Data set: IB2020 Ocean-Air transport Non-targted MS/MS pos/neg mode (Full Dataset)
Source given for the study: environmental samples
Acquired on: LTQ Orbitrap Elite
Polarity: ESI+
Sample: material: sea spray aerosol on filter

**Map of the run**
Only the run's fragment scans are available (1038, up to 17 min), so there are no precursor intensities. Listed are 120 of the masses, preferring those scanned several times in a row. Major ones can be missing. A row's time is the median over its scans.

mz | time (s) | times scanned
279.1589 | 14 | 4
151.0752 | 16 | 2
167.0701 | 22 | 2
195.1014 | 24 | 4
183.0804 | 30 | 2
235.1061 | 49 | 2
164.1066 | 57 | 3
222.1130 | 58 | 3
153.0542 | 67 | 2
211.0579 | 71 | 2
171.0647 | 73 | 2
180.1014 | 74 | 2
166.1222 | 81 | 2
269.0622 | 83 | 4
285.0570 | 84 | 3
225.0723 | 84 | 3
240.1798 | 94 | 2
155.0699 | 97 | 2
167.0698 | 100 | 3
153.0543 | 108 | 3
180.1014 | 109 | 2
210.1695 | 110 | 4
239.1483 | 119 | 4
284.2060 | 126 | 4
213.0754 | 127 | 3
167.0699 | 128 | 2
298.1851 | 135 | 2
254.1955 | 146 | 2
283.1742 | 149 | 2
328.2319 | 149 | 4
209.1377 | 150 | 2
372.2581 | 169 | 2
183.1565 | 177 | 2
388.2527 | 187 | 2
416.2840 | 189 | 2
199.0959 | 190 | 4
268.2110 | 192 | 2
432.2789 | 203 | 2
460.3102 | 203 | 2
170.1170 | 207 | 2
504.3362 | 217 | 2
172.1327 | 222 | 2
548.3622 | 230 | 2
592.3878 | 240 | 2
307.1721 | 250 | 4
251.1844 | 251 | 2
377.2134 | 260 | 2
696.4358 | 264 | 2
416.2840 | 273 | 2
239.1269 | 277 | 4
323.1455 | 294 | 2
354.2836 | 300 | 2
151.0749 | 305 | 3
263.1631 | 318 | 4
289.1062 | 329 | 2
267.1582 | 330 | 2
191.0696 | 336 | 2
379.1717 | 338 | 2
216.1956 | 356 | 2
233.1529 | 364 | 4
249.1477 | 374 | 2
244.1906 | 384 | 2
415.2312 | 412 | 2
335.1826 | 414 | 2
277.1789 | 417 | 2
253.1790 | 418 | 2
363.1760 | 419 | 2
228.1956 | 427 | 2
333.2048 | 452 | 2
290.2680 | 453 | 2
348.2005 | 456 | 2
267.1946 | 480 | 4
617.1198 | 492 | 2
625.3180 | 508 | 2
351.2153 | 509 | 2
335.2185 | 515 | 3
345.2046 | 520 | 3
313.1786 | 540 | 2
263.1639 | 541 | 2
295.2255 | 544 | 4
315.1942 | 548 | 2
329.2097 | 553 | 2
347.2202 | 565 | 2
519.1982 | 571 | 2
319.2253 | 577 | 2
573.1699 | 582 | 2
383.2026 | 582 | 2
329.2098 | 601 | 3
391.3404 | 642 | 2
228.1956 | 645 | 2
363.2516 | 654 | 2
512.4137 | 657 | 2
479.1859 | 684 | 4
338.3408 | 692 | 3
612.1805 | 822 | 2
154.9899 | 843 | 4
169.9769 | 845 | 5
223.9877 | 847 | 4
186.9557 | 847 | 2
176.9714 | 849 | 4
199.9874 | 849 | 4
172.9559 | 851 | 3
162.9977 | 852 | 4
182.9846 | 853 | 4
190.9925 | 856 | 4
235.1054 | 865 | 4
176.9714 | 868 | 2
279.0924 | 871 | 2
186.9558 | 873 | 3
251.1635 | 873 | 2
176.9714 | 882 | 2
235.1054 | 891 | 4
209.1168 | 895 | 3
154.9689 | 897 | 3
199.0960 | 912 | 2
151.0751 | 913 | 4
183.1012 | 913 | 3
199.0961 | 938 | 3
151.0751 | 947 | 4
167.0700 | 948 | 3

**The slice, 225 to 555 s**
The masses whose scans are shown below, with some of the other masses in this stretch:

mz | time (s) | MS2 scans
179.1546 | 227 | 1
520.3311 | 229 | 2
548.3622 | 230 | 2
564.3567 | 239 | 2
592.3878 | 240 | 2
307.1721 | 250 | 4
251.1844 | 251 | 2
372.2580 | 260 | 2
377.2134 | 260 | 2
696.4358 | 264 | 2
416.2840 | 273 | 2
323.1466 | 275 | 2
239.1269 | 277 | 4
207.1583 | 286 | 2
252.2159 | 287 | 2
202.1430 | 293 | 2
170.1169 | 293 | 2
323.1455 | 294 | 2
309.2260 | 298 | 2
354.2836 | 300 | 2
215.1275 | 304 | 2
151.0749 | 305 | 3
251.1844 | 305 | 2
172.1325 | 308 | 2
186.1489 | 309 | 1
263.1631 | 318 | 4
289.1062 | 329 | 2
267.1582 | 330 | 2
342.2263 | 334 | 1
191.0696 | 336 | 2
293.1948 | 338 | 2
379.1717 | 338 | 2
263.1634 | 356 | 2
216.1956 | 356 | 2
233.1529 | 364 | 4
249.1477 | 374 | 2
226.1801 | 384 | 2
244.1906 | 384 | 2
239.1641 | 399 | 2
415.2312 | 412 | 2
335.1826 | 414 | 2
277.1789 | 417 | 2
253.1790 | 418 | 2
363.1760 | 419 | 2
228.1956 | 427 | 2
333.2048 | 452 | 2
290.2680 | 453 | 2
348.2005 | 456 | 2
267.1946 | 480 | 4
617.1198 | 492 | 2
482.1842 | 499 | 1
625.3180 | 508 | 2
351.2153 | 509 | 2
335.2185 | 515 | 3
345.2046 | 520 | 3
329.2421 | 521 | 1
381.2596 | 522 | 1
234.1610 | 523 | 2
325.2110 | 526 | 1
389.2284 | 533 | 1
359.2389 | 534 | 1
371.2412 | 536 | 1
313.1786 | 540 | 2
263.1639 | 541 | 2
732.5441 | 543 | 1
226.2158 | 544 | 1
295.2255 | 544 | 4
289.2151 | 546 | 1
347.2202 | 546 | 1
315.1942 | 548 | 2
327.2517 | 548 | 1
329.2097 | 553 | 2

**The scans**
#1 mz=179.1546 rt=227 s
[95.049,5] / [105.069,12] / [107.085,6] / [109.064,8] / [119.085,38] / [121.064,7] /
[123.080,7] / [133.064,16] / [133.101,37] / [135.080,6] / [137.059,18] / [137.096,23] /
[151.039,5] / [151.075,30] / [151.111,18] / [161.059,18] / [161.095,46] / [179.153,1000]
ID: Fragments with one fitting formula: 133.101 C10H13+, 119.085 C9H11+, 107.085 C8H11+, 105.069 C8H9+. No formula scored well. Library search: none.

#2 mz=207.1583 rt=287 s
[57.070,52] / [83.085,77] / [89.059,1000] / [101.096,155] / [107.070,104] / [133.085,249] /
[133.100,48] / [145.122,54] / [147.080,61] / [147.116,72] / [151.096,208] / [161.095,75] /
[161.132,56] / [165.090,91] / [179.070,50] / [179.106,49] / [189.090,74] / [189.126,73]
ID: Tentatively Triethylene glycol monobutyl ether, CCCCOCCOCCOCCO (C10H22O4, [M+H]+). Class: Organooxygen compounds.
Fragment ions: 57.070: C4H9+; 83.085: C6H11+; 89.059: C4H9O2+; 101.096: C6H13O+; 107.070: C4H11O3+; 133.085: C6H13O3+ loss of C4H10O; 145.122: C8H17O2+ loss of C2H6O2; 151.096: C6H15O4+ loss of C4H8
Structure candidates for C10H22O4 [M+H]+, most likely first: Triethylene glycol monobutyl ether, CCCCOCCOCCOCCO (64%); something else (36%)

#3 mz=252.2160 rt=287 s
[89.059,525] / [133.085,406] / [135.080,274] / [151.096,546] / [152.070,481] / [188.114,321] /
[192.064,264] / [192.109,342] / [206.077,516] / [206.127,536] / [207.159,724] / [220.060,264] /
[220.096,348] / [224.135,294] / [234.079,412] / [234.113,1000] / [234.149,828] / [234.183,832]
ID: Best ion formula, uncertain: C12H30NO4+.

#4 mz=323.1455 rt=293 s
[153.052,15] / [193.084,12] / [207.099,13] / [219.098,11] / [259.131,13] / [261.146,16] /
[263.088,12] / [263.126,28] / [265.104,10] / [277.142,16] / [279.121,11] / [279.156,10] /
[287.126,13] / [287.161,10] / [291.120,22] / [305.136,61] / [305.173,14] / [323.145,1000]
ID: Best ion formula, uncertain: C15H24NaO6+. This scan alone may not settle the call.
Fragment ions: 153.052: C6H10NaO3+; 207.099: C10H16NaO3+; 219.098: C11H16NaO3+; 261.146: C14H22NaO3+ loss of CH2O3; 263.088: C12H16NaO5+ loss of C3H8O; 263.126: C15H19O4+; 265.104: C12H18NaO5+ loss of C3H6O; 279.156: C14H24NaO4+ loss of CO2; 291.120: C14H20NaO5+ loss of CH4O; 305.136: C15H22NaO5+ loss of H2O; 323.145: C15H24NaO6+ (precursor)

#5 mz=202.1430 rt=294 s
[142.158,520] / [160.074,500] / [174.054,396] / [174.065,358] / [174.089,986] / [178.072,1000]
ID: Best ion formula, uncertain: C10H20NO3+. This scan alone may not settle the call.

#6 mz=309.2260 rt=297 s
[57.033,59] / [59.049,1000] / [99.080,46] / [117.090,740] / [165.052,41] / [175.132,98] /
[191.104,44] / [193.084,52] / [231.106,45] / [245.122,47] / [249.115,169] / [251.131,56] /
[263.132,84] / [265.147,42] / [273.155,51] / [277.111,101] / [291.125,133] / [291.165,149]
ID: Likely PPG (5), CC(O)COC(C)COC(C)COC(C)COC(C)CO or a close isomer (C15H32O6, [M+H]+). Class: Organooxygen compounds. This scan alone may not settle the call.
Fragment ions: 57.033: C3H5O+; 59.049: C3H7O+; 99.080: C6H11O+; 117.090: C6H13O2+; 175.132: C9H19O3+
Structure candidates for C15H32O6 [M+H]+, most likely first: PPG (5), CC(O)COC(C)COC(C)COC(C)COC(C)CO (38%); CC(O)COC(C)COCC(C)OCC(C)OCC(C)O (8%); 2-[2,2-bis(1-hydroxypropan-2-yloxymethyl)butoxy]propan-1-ol, CCC(COC(C)CO)(COC(C)CO)COC(C)CO (3%); something else (51%)

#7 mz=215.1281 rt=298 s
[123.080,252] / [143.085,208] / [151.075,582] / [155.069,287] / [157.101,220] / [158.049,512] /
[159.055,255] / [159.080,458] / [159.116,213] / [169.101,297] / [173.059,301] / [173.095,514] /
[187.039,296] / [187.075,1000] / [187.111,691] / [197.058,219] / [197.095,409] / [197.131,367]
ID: Fragments with one fitting formula: 159.116 C12H15+, 155.069 C8H11O3+, 143.085 C11H11+, 123.080 C8H11O+. No formula scored well. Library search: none.

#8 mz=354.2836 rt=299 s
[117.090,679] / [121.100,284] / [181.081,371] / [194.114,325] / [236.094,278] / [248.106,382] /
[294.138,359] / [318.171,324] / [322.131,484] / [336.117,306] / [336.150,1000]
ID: Composition C17H40NO6+; not identified further. This scan alone may not settle the call.

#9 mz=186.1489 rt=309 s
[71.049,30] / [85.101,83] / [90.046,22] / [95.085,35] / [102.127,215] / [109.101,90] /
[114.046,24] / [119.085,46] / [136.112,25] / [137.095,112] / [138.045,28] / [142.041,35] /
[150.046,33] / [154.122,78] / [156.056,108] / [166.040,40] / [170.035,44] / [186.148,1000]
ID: Ion C10H20NO2+, likely [M+H]+ of C10H19NO2; structure open.
Fragment ions: 71.049: C4H7O+; 85.101: C6H13+; 90.046: C7H6+•; 95.085: C7H11+ loss of C3H9NO2; 102.127: C6H16N+ loss of C4H4O2; 109.101: C8H13+ loss of C2H7NO2; 119.085: C9H11+; 136.112: C9H14N+; 137.095: C9H13O+; 154.122: C9H16NO+ loss of CH4O; 186.148: C10H20NO2+ (precursor)

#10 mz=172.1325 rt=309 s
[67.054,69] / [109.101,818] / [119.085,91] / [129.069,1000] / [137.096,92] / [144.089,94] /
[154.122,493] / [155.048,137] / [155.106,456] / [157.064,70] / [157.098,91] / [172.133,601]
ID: Composition C9H18NO2+; not identified further.
Fragment ions: 67.054: C5H7+; 109.101: C8H13+ loss of CH5NO2; 119.085: C9H11+ loss of 2 H2O + NH3; 137.096: C9H13O+ loss of H2O + NH3; 154.122: C9H16NO+ loss of H2O; 155.106: C9H15O2+ loss of NH3; 172.133: C9H18NO2+ (precursor)

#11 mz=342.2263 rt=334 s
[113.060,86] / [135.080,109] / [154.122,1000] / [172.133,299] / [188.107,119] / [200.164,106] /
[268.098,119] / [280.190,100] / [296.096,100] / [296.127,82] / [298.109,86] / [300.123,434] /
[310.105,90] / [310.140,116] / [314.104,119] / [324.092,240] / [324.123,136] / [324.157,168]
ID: Ion C18H32NO5+, likely [M+H]+ of C18H31NO5; structure open. This scan alone may not settle the call.
Fragment ions: 113.060: C6H9O2+; 135.080: C9H11O+; 154.122: C9H16NO+; 172.133: C9H18NO2+; 200.164: C11H22NO2+; 280.190: C16H26NO3+ loss of C2H6O2
Structure candidates for C18H31NO5 [M+H]+, most likely first: O=C(O)CCCCCCCC(=O)NCC1(CC(=O)O)CCCCC1 (in silico) (11%); something else (89%)

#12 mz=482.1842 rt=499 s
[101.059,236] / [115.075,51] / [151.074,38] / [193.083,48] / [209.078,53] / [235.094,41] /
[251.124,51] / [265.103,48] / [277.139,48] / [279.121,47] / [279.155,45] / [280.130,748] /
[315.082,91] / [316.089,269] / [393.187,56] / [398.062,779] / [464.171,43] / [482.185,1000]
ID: Fragments with one fitting formula: 115.075 C6H11O2+, 101.059 C5H9O2+. No formula scored well. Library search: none.

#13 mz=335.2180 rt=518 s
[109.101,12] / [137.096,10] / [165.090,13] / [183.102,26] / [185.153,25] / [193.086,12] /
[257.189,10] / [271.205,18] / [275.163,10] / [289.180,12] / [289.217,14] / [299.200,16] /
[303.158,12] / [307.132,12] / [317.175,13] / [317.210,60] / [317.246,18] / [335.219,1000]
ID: Best ion formula, uncertain: C18H32NaO4+. This scan alone may not settle the call.

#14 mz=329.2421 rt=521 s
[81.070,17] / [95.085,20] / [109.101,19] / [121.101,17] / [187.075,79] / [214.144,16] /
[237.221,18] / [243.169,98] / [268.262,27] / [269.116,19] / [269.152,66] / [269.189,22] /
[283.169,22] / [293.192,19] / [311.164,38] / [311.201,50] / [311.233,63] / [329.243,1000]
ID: Composition C17H33N2O4+; not identified further. This scan alone may not settle the call.

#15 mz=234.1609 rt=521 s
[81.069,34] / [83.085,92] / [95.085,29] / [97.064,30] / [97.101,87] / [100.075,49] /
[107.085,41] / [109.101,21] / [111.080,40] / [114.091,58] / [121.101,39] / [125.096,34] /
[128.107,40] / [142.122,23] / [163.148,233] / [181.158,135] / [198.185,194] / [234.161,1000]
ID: Best ion formula, uncertain: C12H25ClNO+.
Fragment ions: 81.069: C6H9+; 83.085: C6H11+; 95.085: C7H11+; 97.064: C6H9O+; 97.101: C7H13+; 100.075: C5H10NO+; 107.085: C8H11+; 109.101: C8H13+; 111.080: C7H11O+; 114.091: C6H12NO+; 121.101: C9H13+; 125.096: C8H13O+; 128.107: C7H14NO+; 142.122: C8H16NO+ loss of C4H9Cl; 198.185: C12H24NO+ loss of HCl; 234.161: C12H25ClNO+ (precursor)

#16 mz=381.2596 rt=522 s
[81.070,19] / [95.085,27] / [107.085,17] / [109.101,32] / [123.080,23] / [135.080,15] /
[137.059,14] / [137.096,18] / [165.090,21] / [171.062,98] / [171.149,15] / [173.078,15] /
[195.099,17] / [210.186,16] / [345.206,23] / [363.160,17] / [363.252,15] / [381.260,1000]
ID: Best ion formula, uncertain: C20H38NaO5+. This scan alone may not settle the call.
Fragment ions: 81.070: C6H9+; 95.085: C7H11+; 107.085: C8H11+; 109.101: C8H13+; 123.080: C8H11O+; 135.080: C9H11O+; 137.059: C8H9O2+; 137.096: C9H13O+; 165.090: C10H13O2+; 171.062: C6H12NaO4+; 173.078: C6H14NaO4+; 381.260: C20H38NaO5+ (precursor)

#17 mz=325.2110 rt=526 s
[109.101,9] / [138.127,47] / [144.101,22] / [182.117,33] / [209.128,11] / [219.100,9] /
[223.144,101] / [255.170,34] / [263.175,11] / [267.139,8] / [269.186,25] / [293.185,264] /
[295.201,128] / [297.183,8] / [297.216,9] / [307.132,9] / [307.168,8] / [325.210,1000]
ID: Ion C17H29N2O4+, likely [M+H]+ of C17H28N2O4; structure open.
Fragment ions: 138.127: C9H16N+; 144.101: C7H14NO2+; 182.117: C10H16NO2+; 209.128: C11H17N2O2+; 223.144: C12H19N2O2+; 255.170: C13H23N2O3+ loss of C4H6O; 263.175: C15H23N2O2+ loss of C2H6O2; 269.186: C14H25N2O3+ loss of C3H4O; 293.185: C16H25N2O3+ loss of CH4O; 295.201: C16H27N2O3+ loss of CH2O; 325.210: C17H29N2O4+ (precursor)

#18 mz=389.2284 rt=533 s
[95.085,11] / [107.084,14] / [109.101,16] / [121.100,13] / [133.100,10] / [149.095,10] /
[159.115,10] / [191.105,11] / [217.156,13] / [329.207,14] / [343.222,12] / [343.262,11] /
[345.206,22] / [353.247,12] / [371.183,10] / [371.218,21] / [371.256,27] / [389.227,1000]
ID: Ion C21H34NaO5+, likely [M+Na]+ of C21H34O5; structure open.
Fragment ions: 95.085: C7H11+; 107.084: C8H11+; 109.101: C8H13+; 121.100: C9H13+; 133.100: C10H13+; 149.095: C10H13O+; 159.115: C12H15+; 191.105: C12H15O2+; 217.156: C13H22NaO+; 329.207: C19H30NaO3+ loss of C2H4O2; 343.222: C20H32NaO3+ loss of CH2O2; 371.218: C21H32NaO4+ loss of H2O; 389.227: C21H34NaO5+ (precursor)

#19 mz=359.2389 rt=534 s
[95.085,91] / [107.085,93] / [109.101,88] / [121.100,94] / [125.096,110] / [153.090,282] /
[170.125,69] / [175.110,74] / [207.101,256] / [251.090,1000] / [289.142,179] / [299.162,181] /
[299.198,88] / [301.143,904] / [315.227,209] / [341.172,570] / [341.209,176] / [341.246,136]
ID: Composition C17H36NaO6+; not identified further. Another ion of the same compound would help confirm this.

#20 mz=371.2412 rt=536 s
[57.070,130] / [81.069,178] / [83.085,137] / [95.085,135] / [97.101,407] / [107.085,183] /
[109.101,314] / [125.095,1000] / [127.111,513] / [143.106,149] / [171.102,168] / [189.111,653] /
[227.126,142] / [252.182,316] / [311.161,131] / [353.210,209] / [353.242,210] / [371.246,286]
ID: Ion C20H35O6+, likely [M+H]+ of C20H34O6; structure open.
Fragment ions: 57.070: C4H9+; 81.069: C6H9+; 83.085: C6H11+; 95.085: C7H11+; 97.101: C7H13+; 107.085: C8H11+; 109.101: C8H13+; 125.095: C8H13O+; 127.111: C8H15O+; 143.106: C8H15O2+; 171.102: C9H15O3+; 189.111: C9H17O4+

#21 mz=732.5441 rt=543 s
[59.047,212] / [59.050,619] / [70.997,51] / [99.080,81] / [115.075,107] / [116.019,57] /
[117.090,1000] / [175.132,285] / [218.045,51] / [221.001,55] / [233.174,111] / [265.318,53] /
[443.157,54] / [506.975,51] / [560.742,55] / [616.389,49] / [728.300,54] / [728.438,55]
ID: Likely PPG (12), CC(O)COC(C)COC(C)COC(C)COC(C)COC(C)COC(C)COC(C)COC(C)COC(C)COC(C)COC(C)CO (C36H74O13, [M+NH4]+). Class: Organooxygen compounds. This scan alone may not settle the call.
Fragment ions: 59.050: C3H7O+; 99.080: C6H11O+; 115.075: C6H11O2+; 117.090: C6H13O2+; 175.132: C9H19O3+; 233.174: C12H25O4+
Structure candidates for C36H74O13 [M+NH4]+, most likely first: PPG (12), CC(O)COC(C)COC(C)COC(C)COC(C)COC(C)COC(C)COC(C)COC(C)COC(C)COC(C)COC(C)CO (78%); something else (22%)

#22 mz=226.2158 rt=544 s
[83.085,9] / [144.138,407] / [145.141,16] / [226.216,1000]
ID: Ion C14H28NO+, likely [M+H]+ of C14H27NO; structure open.
Fragment ions: 144.138: C8H18NO+ loss of C6H10; 226.216: C14H28NO+ (precursor)

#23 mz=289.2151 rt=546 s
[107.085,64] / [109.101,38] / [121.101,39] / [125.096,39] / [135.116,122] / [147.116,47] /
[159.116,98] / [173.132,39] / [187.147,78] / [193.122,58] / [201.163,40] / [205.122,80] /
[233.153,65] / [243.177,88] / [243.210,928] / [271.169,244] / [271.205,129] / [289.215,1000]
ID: Composition C19H29O2+; not identified further.
Fragment ions: 107.085: C8H11+; 109.101: C8H13+; 121.101: C9H13+; 125.096: C8H13O+; 135.116: C10H15+; 147.116: C11H15+; 159.116: C12H15+; 173.132: C13H17+; 187.147: C14H19+; 193.122: C12H17O2+ loss of C7H12; 201.163: C15H21+ loss of C4H8O2; 205.122: C13H17O2+ loss of C6H12; 233.153: C15H21O2+ loss of C4H8; 243.210: C18H27+ loss of CH2O2; 271.205: C19H27O+ loss of H2O; 289.215: C19H29O2+ (precursor)

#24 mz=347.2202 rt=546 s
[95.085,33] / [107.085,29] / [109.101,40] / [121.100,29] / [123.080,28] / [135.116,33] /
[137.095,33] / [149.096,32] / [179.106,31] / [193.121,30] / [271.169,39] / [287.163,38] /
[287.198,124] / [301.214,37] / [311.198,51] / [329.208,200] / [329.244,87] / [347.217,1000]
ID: Mass differences fit H2O to 329.208, 2 H2O to 311.198, CH2O2 to 301.214. Fragments with one fitting formula: 149.096 C10H13O+, 137.095 C9H13O+, 135.116 C10H15+, 123.080 C8H11O+, 121.100 C9H13+, 109.101 C8H13+, 107.085 C8H11+, 95.085 C7H11+. No formula scored well. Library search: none.

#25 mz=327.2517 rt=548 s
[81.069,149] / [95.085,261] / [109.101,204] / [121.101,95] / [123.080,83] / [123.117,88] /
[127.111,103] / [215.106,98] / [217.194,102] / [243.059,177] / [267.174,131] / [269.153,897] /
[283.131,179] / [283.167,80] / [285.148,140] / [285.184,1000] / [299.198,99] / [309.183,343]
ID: Best ion formula, uncertain: C19H35O4+.

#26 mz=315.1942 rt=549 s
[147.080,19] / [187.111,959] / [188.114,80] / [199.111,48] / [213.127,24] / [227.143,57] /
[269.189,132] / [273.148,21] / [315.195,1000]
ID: Putatively 1,4a-dimethyl-9-oxo-7-propan-2-yl-3,4,10,10a-tetrahydro-2H-phenanthrene-1-carboxylic acid (C20H26O3, [M+H]+): CC(C)c1ccc2c(c1)C(=O)CC1C(C)(C(=O)O)CCCC21C. Compound class: Lipids and lipid-like molecules > Prenol lipids.
Fragment ions: 147.080: C10H11O+; 187.111: C13H15O+; 199.111: C14H15O+; 213.127: C15H17O+; 227.143: C16H19O+ loss of C4H8O2; 269.189: C19H25O+ loss of CH2O2; 273.148: C17H21O3+ loss of C3H6; 315.195: C20H27O3+ (precursor)

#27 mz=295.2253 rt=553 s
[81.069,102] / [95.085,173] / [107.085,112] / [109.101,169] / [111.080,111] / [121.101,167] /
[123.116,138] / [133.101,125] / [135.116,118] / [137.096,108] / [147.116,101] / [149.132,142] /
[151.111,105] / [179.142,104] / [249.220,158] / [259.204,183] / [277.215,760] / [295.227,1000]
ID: Ion C18H31O3+, likely [M+H]+ of C18H30O3; structure open.
Fragment ions: 81.069: C6H9+; 95.085: C7H11+; 107.085: C8H11+; 109.101: C8H13+; 111.080: C7H11O+; 121.101: C9H13+; 123.116: C9H15+; 133.101: C10H13+; 135.116: C10H15+; 137.096: C9H13O+; 147.116: C11H15+; 149.132: C11H17+; 151.111: C10H15O+; 179.142: C12H19O+; 249.220: C17H29O+ loss of CH2O2; 259.204: C18H27O+ loss of 2 H2O; 277.215: C18H29O2+ loss of H2O; 295.227: C18H31O3+ (precursor)
Structure candidates for C18H30O3 [M+H]+, most likely first: 13-(3-oxocyclopenten-1-yl)tridecanoic acid, O=C(O)CCCCCCCCCCCCC1=CC(=O)CC1 (8%); CCCCCC1=C(CCCCCCCC(=O)O)CCC1=O (in silico) (4%); 8-((1R,5S)-2-oxo-5-pentylcyclopent-3-en-1-yl)octanoic acid, CCCCCC1C=CC(=O)C1CCCCCCCC(=O)O (4%); something else (84%)

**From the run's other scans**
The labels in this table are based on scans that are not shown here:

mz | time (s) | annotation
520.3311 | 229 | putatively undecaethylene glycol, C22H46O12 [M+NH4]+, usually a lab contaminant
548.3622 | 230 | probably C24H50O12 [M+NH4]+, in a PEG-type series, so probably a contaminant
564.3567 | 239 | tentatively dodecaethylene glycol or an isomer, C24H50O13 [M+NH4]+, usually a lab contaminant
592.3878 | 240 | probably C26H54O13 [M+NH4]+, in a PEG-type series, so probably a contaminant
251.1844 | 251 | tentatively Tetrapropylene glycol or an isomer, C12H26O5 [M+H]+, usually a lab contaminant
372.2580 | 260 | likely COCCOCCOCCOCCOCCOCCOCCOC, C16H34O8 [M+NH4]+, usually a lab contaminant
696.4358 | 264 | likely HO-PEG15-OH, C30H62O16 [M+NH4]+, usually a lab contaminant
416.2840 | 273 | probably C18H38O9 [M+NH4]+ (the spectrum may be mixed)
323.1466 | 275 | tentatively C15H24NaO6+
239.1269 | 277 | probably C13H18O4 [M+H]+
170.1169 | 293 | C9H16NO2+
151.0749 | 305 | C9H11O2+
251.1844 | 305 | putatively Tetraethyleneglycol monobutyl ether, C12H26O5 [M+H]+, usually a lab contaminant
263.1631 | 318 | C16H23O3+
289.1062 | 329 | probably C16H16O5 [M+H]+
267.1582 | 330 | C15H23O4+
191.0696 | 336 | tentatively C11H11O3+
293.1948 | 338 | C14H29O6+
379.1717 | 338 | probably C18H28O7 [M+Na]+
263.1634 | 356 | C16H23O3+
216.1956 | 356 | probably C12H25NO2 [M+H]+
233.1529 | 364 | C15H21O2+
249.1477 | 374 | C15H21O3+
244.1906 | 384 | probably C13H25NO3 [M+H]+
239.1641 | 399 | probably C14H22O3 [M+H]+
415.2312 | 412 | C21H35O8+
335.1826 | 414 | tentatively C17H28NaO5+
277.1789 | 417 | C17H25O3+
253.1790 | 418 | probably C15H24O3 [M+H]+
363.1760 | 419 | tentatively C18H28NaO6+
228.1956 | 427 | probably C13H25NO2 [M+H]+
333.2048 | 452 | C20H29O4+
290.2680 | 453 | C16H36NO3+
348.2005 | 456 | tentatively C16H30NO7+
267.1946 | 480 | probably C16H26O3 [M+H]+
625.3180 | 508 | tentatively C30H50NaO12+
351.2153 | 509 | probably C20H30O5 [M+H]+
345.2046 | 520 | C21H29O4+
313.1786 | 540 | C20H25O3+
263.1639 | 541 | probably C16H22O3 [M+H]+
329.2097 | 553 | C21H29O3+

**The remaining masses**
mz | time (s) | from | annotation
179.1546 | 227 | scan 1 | unknown
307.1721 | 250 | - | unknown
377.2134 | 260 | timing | probably [M+Na]+ of the molecule that gives 372.2580 (likely COCCOCCOCCOCCOCCOCCOCCOC), usually a lab contaminant
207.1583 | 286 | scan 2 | tentatively Triethylene glycol monobutyl ether, C10H22O4 [M+H]+, usually a lab contaminant
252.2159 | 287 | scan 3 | tentatively C12H30NO4+
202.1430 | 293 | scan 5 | tentatively C10H20NO3+
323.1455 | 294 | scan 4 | tentatively C15H24NaO6+
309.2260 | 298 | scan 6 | likely PPG (5) or an isomer, C15H32O6 [M+H]+, usually a lab contaminant
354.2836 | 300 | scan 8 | probably C17H40NO6+
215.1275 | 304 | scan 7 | unknown
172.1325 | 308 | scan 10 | C9H18NO2+
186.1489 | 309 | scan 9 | probably C10H19NO2 [M+H]+
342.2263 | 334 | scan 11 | probably C18H31NO5 [M+H]+
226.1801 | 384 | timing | probably [M+H-H2O]+ of the molecule that gives 244.1906 (C13H25NO3)
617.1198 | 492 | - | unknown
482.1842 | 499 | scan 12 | unknown
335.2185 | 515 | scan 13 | tentatively C18H32NaO4+
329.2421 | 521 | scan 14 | probably C17H33N2O4+
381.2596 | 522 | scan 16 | tentatively C20H38NaO5+
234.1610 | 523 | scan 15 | tentatively C12H25ClNO+
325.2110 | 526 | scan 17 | probably C17H28N2O4 [M+H]+
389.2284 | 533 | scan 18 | probably C21H34O5 [M+Na]+
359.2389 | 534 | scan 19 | probably C17H36NaO6+
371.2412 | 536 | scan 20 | probably C20H34O6 [M+H]+
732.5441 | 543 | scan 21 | likely PPG (12), C36H74O13 [M+NH4]+, usually a lab contaminant
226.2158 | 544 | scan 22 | probably C14H27NO [M+H]+
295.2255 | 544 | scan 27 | probably C18H30O3 [M+H]+
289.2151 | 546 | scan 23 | C19H29O2+
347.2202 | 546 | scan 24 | unknown
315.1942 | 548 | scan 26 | putatively 1,4a-dimethyl-9-oxo-7-propan-2-yl-3,4,10,10a-tetrahydro-2H-phenanthrene-1-carboxylic acid, C20H26O3 [M+H]+
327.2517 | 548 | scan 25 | tentatively C19H35O4+

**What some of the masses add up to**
- At 260 s, 2 masses probably come from one molecule, likely COCCOCCOCCOCCOCCOCCOCCOC (C16H34O8), usually a lab contaminant: 372.2580 [M+NH4]+ and 377.2134 [M+Na]+.
- At 384 s, 2 masses probably come from one molecule, C13H25NO3: 244.1906 [M+H]+ and 226.1801 [M+H-H2O]+.